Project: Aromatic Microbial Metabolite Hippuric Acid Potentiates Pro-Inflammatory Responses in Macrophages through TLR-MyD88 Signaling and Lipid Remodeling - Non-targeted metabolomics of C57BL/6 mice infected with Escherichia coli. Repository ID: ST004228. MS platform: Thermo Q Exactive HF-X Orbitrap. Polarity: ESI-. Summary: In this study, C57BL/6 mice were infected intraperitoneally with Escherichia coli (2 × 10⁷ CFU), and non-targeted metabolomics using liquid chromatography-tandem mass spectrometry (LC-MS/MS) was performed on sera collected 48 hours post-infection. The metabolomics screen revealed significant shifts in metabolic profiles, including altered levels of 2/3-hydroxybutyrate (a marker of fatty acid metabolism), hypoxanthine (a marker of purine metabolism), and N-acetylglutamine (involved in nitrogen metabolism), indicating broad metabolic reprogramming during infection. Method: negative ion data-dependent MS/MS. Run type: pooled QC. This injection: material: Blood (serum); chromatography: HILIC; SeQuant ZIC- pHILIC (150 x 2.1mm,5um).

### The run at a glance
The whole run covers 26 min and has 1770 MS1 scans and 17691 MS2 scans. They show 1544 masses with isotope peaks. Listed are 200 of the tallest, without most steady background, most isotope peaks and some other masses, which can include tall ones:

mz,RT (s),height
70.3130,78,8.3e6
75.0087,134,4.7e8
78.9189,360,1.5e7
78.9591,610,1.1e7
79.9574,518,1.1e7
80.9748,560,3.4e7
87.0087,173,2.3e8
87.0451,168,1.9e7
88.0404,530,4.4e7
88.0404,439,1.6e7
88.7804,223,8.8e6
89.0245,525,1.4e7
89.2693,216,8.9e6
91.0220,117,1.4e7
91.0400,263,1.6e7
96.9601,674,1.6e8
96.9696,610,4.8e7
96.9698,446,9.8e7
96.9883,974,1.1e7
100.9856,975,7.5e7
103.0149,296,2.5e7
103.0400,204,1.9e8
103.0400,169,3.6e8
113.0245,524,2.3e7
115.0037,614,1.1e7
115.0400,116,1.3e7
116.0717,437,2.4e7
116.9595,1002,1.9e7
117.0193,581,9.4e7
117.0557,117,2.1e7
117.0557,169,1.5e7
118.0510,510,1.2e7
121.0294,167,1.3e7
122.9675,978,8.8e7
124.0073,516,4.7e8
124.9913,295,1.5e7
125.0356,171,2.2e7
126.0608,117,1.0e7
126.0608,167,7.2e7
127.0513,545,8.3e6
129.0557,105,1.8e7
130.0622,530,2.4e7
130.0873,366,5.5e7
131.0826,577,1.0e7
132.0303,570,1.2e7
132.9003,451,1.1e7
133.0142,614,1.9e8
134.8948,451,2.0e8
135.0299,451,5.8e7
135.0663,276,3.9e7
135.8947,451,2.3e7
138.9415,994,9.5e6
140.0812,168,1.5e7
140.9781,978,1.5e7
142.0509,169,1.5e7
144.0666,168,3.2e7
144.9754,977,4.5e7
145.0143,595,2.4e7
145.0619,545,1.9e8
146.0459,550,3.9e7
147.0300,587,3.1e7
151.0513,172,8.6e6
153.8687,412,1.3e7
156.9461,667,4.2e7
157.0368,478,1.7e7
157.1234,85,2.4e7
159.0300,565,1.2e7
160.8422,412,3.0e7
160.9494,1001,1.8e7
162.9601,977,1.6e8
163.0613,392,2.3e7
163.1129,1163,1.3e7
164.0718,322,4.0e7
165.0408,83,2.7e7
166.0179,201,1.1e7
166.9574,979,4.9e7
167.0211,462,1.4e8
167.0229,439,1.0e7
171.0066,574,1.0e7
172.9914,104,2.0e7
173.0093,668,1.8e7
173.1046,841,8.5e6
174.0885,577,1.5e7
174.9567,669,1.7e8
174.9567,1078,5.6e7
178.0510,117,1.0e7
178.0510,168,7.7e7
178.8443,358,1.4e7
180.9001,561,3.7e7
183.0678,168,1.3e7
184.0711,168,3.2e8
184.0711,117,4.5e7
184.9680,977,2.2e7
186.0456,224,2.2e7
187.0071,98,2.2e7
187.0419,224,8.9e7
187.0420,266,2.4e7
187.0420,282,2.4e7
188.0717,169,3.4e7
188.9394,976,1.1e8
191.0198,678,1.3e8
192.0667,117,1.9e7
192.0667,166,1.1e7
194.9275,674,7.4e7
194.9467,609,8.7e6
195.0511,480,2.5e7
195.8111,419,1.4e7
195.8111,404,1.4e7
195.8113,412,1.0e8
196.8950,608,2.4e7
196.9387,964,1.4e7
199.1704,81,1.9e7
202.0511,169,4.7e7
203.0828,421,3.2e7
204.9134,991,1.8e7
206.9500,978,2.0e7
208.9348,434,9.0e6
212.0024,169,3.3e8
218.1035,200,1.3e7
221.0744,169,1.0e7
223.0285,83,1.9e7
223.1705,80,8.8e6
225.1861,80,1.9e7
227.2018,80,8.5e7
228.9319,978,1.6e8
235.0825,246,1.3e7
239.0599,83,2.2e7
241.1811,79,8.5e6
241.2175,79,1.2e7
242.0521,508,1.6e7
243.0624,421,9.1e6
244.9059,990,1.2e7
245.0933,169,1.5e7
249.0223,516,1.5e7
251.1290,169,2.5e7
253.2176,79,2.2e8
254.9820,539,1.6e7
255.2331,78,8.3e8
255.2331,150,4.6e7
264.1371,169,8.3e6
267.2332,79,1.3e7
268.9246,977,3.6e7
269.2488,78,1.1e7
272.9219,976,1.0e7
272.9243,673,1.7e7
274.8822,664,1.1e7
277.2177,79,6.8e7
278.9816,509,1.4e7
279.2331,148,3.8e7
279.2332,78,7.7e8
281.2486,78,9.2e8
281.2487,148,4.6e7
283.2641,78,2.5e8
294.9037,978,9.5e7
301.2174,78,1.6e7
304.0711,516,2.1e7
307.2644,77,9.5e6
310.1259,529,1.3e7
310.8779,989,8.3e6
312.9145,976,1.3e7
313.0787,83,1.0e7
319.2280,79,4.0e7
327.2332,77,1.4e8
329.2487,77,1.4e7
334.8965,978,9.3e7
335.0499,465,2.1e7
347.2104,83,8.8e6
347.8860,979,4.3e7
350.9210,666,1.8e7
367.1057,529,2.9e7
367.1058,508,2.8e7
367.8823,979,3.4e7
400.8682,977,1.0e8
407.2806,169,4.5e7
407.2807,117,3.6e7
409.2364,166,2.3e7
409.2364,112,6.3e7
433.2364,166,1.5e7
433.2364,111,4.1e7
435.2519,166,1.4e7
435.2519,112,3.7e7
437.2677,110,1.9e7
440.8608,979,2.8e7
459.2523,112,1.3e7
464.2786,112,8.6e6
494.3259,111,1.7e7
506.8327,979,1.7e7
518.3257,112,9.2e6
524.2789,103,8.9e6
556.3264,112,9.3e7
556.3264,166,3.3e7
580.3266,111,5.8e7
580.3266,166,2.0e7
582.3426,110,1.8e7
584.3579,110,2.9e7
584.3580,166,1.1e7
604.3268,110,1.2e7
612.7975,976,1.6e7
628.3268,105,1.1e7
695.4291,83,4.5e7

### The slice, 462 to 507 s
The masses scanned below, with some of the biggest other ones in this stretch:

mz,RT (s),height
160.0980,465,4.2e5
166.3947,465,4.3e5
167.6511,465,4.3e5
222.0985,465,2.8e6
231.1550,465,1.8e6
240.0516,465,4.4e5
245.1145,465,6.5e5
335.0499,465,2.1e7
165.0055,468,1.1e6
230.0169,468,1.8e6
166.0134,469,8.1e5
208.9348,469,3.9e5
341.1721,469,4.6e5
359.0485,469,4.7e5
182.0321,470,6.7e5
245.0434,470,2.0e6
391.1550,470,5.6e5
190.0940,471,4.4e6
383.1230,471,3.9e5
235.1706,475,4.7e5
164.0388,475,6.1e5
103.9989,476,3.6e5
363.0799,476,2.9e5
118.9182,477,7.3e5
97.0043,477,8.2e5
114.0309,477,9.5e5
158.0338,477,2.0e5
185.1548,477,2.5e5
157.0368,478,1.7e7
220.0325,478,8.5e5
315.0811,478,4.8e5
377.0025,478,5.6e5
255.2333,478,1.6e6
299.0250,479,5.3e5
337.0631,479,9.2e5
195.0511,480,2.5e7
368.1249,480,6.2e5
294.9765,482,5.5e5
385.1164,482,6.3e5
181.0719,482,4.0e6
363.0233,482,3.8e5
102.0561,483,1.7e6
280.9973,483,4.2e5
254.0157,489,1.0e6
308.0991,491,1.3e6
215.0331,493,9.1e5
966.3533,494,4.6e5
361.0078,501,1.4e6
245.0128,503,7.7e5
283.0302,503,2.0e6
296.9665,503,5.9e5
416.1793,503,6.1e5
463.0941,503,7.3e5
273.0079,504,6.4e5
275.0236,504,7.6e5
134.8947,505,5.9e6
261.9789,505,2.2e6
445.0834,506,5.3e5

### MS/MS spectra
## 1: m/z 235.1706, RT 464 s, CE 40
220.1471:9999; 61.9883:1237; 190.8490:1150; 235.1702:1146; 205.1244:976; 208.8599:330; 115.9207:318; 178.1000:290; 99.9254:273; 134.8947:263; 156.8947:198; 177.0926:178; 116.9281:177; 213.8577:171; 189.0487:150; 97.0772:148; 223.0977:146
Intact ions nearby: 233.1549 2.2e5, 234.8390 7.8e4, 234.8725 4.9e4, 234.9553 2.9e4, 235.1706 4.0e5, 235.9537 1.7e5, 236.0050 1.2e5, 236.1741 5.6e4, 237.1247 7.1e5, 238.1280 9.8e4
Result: Candidate ion formulas, none certain: C15H23O2-, score 0.59.

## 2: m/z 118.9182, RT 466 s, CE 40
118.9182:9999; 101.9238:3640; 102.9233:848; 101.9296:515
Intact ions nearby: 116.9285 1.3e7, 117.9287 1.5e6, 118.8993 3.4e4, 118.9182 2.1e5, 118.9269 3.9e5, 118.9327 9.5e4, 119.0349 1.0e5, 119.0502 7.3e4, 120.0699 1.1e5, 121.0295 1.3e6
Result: Reads as inorganic or metal-containing ion. The spectrum may be mixed.

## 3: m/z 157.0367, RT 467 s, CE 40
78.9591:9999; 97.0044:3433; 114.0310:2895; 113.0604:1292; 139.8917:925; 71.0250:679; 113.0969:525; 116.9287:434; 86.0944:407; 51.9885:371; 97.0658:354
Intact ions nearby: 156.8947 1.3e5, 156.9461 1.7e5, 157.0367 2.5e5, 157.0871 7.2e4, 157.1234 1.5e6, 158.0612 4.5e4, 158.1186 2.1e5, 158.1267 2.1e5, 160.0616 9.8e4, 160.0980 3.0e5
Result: Composition C4H5N4O3-; not identified further. The spectrum may be mixed.

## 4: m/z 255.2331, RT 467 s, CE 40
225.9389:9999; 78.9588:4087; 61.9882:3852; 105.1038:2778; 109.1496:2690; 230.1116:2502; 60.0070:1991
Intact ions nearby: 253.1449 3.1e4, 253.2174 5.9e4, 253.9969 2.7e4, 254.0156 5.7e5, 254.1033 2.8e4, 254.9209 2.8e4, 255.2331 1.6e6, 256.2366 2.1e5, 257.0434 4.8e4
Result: Ion formula probably C16H31O2-. Some main peaks are unassigned, so the spectrum may be mixed.

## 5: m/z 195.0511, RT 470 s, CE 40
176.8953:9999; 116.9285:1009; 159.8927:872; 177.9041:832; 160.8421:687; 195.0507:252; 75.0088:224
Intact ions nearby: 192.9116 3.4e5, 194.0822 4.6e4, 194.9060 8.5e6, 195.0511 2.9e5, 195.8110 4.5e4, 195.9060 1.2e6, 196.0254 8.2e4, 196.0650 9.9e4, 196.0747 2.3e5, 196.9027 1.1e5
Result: Ion formula probably C6H11O7-. Some main peaks are unassigned, so the spectrum may be mixed. The spectrum may be mixed.

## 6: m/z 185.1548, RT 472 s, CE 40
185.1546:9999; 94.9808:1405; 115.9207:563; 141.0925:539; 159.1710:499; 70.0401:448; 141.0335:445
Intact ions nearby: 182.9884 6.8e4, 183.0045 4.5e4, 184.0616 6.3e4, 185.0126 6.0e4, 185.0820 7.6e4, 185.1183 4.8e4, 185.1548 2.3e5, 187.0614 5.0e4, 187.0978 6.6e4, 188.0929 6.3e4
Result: Ion C11H21O2-, likely [M-H]- of C11H22O2; structure open.

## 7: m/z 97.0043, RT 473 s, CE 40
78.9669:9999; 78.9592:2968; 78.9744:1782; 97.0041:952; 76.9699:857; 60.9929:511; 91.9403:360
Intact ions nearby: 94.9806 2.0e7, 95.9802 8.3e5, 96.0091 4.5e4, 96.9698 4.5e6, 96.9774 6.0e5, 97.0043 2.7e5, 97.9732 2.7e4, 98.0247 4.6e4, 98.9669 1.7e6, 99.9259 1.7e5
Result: Reads as inorganic or metal-containing ion. The spectrum may be mixed.

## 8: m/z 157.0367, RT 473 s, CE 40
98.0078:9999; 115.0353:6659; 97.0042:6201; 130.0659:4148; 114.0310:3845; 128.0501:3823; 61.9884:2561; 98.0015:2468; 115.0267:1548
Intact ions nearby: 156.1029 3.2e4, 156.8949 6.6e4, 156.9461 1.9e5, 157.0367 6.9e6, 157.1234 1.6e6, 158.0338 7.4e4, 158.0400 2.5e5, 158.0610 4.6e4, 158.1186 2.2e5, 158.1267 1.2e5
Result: Composition C4H5N4O3-; not identified further. This scan alone may not settle the call. Some main peaks are unassigned, so the spectrum may be mixed.

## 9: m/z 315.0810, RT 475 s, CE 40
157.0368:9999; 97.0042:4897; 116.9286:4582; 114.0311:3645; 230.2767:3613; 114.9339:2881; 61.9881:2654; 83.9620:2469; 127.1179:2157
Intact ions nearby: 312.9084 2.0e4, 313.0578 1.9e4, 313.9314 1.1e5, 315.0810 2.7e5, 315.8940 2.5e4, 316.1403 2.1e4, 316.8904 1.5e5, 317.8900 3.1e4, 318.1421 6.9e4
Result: Comes out with scan 3, and the two masses fit one molecule, C4H6N4O3, as [M-H]- there and [2M-H]- here. That would make the ion C8H11N8O6-.
Fragment ions:
m/z 157.0368 C4H5N4O3-
m/z 114.0311 C3H4N3O2-
m/z 97.0042 C3HN2O2-

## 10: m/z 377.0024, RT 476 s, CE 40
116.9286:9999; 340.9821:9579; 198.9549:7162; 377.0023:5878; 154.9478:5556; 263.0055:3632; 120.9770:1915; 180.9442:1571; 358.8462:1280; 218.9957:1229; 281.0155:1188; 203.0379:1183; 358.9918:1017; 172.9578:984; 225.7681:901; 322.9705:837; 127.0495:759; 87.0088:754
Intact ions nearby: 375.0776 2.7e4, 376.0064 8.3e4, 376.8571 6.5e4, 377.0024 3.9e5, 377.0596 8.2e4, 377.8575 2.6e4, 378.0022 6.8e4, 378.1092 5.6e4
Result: Reads as inorganic or metal-containing ion.

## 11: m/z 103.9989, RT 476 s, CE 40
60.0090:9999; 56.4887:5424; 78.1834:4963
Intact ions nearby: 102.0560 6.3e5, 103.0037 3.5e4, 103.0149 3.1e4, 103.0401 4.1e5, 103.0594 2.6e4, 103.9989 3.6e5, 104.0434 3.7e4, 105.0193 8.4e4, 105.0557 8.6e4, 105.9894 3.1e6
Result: Ion formula probably C2H2NO4-. This scan alone may not settle the call. Some main peaks are unassigned, so the spectrum may be mixed.

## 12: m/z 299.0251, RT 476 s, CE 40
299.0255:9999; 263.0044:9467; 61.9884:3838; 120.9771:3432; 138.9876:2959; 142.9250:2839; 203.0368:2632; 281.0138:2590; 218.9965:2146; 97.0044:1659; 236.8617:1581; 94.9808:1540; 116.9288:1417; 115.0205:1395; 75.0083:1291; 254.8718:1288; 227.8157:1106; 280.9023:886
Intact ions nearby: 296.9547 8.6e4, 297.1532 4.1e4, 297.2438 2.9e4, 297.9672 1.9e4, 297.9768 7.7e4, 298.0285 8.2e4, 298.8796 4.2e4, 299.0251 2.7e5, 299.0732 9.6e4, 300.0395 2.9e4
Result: Losses from the precursor: H2O to 281.0138, 2 H2O to 263.0044.

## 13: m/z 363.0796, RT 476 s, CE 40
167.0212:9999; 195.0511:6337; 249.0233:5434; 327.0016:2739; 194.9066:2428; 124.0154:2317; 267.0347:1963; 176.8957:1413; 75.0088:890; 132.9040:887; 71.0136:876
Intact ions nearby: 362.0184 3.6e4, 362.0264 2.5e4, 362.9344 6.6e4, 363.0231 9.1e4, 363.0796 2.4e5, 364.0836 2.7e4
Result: Candidate ion formulas, none certain: C11H15N4O10-, score 0.88. Top candidate: [M-H]- of C11H16N4O10. If C11H15N4O10-: assigned product ions: 195.0511 C6H11O7-, 167.0212 C5H3N4O3-, 124.0154 C4H2N3O2-, 75.0088 C2H3O3-, 71.0136 C3H3O2-.

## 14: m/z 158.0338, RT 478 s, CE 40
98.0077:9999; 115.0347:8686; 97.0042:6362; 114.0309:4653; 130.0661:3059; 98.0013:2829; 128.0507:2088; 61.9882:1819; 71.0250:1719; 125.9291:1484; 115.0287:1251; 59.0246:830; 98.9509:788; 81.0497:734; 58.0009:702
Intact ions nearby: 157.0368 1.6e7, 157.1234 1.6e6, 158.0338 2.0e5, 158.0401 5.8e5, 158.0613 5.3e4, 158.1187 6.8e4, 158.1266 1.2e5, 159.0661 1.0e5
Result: No annotation. The spectrum may be mixed.

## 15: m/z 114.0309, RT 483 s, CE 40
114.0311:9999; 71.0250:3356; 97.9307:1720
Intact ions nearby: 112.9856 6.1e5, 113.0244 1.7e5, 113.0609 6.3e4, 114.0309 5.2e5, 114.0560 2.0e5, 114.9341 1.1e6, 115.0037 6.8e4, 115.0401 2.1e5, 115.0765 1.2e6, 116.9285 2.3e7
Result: Elutes with scan 8, whose fragments include this mass, so it may be a piece formed before the scan. Going by this scan only: Ion C3H4N3O2-, likely [M-H]- of C3H5N3O2; structure open. This scan alone may not settle the call.
Possible structures for C3H5N3O2 [M-H]- (probability):
1-Aminohydantoin, NN1CC(=O)NC1=O, p=0.28
something else, p=0.72
Fragment ions:
m/z 114.0311 C3H4N3O2- (precursor)
m/z 71.0250 C2H3N2O- (HNCO lost)

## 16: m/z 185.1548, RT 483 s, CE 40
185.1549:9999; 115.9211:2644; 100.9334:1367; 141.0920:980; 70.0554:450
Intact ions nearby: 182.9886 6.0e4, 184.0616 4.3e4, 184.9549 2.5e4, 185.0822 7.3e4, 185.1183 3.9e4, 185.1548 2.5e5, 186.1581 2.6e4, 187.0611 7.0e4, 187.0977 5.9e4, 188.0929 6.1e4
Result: Ion formula probably C11H21O2-.

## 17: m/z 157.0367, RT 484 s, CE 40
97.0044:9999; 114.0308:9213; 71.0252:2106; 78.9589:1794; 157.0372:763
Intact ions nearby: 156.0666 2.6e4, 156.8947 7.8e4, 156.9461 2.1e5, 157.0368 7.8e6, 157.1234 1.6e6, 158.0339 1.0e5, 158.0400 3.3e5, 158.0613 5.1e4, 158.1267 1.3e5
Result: C4H6N4O3, seen as [M-H]-; assigned to Allantoin, NC(=O)NC1N=C(O)N=C1O. Likely class: Azoles.
Possible structures for C4H6N4O3 [M-H]- (probability):
Allantoin, NC(=O)NC1N=C(O)N=C1O, p=0.96
something else, p=0.04
Fragment ions:
m/z 157.0372 C4H5N4O3- (precursor)
m/z 114.0308 C3H4N3O2- (HNCO lost)
m/z 97.0044 C3HN2O2- (CH4N2O lost)
m/z 71.0252 C2H3N2O- (C2H2N2O2 lost)

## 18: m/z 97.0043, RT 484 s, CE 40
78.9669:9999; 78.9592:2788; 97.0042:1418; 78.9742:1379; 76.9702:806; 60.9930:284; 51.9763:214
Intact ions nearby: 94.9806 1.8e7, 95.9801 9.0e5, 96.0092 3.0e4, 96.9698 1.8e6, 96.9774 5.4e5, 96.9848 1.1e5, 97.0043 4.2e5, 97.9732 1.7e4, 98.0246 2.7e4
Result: Appears at about the same time as scan 17, whose fragments include this mass, so it may be a piece broken off in the ion source. Going by this scan only: Reads as inorganic or metal-containing ion. The spectrum may be mixed.

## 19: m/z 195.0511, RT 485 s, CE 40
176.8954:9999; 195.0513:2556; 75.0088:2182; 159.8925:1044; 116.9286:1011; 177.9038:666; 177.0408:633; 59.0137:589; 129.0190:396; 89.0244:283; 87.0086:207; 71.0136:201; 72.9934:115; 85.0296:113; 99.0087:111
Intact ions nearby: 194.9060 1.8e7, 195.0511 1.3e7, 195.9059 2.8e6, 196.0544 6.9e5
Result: Ion formula probably C6H11O7-. Some main peaks are unassigned, so the spectrum may be mixed. The spectrum may be mixed.

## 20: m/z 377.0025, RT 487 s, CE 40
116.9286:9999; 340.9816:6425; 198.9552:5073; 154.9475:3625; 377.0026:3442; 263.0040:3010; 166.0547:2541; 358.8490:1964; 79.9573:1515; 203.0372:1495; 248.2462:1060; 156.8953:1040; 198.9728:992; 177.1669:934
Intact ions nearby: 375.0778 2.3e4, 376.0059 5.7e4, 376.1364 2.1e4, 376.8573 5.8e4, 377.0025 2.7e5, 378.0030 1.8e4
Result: Reads as inorganic or metal-containing ion.

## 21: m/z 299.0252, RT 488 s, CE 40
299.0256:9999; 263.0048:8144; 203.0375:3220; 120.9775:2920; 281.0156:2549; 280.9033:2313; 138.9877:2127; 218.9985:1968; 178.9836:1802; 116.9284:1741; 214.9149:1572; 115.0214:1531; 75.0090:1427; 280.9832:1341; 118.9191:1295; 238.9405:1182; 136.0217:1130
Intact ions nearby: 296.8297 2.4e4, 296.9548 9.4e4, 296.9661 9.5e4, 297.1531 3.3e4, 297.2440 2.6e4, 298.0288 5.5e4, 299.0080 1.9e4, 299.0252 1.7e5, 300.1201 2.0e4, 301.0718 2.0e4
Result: Losses from the precursor: H2O to 281.0156, 2 H2O to 263.0048.

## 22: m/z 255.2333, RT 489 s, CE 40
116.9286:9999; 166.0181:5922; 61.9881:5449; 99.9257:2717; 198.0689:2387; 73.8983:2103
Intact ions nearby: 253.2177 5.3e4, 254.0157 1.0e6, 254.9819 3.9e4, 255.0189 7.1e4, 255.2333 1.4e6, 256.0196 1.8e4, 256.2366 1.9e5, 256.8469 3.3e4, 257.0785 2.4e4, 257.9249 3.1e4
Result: Ion formula probably C16H31O2-. Some main peaks are unassigned, so the spectrum may be mixed.

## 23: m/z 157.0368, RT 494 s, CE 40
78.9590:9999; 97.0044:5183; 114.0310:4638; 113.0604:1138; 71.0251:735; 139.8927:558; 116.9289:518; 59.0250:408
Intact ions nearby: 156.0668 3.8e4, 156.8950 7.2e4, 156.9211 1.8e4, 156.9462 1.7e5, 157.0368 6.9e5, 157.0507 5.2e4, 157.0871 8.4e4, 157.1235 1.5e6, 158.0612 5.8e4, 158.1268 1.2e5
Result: Composition C4H5N4O3-; not identified further. The spectrum may be mixed.

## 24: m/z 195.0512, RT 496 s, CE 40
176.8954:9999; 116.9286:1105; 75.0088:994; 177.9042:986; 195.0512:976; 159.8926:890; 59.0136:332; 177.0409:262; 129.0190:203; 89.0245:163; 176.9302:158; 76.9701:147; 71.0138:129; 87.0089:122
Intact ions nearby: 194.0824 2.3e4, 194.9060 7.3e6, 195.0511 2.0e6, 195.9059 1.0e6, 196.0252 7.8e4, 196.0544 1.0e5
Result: Ion formula probably C6H11O7-. Some main peaks are unassigned, so the spectrum may be mixed. The spectrum may be mixed.

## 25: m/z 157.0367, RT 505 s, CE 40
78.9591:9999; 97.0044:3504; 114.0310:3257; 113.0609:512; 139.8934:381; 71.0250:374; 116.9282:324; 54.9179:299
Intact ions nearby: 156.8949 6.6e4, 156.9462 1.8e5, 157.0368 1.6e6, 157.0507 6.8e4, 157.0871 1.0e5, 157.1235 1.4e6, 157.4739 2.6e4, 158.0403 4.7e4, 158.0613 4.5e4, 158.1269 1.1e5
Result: Composition C4H5N4O3-; not identified further. The spectrum may be mixed.

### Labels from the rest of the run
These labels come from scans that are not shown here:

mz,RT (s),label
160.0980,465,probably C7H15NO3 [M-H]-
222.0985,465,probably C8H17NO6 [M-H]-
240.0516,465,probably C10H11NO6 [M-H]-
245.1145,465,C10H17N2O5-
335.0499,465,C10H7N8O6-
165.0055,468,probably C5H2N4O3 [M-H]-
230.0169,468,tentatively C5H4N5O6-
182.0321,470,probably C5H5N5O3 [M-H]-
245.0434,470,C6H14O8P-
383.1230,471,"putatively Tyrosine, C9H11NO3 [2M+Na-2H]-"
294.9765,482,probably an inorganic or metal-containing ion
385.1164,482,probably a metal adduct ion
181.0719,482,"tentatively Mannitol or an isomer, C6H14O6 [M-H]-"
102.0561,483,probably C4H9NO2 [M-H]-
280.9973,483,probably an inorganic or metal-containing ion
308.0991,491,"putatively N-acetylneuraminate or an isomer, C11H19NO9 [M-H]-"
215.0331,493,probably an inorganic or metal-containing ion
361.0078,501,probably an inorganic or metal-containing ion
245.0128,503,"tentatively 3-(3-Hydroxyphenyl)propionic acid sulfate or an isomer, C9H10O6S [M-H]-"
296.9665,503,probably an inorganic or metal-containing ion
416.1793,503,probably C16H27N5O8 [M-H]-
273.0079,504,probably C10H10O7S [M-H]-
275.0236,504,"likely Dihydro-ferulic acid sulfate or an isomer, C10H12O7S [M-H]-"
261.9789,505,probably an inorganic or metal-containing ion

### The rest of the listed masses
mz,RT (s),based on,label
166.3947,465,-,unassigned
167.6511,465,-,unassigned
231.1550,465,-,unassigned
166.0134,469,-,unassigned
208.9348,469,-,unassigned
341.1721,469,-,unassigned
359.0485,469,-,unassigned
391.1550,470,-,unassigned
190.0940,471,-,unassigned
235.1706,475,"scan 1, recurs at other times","unassigned (perhaps background, or a peak's tail)"
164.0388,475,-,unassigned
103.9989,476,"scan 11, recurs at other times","tentatively C2H2NO4- (the spectrum may be mixed) (perhaps background, or a peak's tail)"
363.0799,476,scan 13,unassigned
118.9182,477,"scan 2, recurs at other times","probably an inorganic or metal-containing ion (perhaps background, or a peak's tail)"
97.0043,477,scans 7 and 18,probably an inorganic or metal-containing ion
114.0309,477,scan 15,probably C3H5N3O2 [M-H]-
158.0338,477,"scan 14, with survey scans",probably an isotope peak of 157.0368
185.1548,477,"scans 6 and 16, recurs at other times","probably C11H22O2 [M-H]- (perhaps background, or a peak's tail)"
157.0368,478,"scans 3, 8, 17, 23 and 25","Allantoin, C4H6N4O3 [M-H]-"
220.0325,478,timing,probably [M+NO3]- of the molecule that gives 157.0368 (Allantoin)
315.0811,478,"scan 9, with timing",probably [2M-H]- of the molecule that gives 157.0368 (Allantoin)
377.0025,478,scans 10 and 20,probably an inorganic or metal-containing ion
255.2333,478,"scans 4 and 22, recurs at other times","tentatively C16H31O2- (the spectrum may be mixed) (perhaps background, or a peak's tail)"
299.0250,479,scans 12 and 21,unassigned
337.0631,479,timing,probably [2M+Na-2H]- of the molecule that gives 157.0368 (Allantoin)
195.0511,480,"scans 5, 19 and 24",tentatively C6H11O7- (the spectrum may be mixed)
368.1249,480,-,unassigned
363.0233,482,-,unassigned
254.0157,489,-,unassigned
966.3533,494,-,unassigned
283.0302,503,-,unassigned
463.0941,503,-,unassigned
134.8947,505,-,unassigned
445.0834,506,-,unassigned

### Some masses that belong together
- At 478 s, 4 masses probably come from one molecule, Allantoin (C4H6N4O3): 157.0368 [M-H]-, 220.0325 [M+NO3]-, 315.0811 [2M-H]- and 337.0631 [2M+Na-2H]-.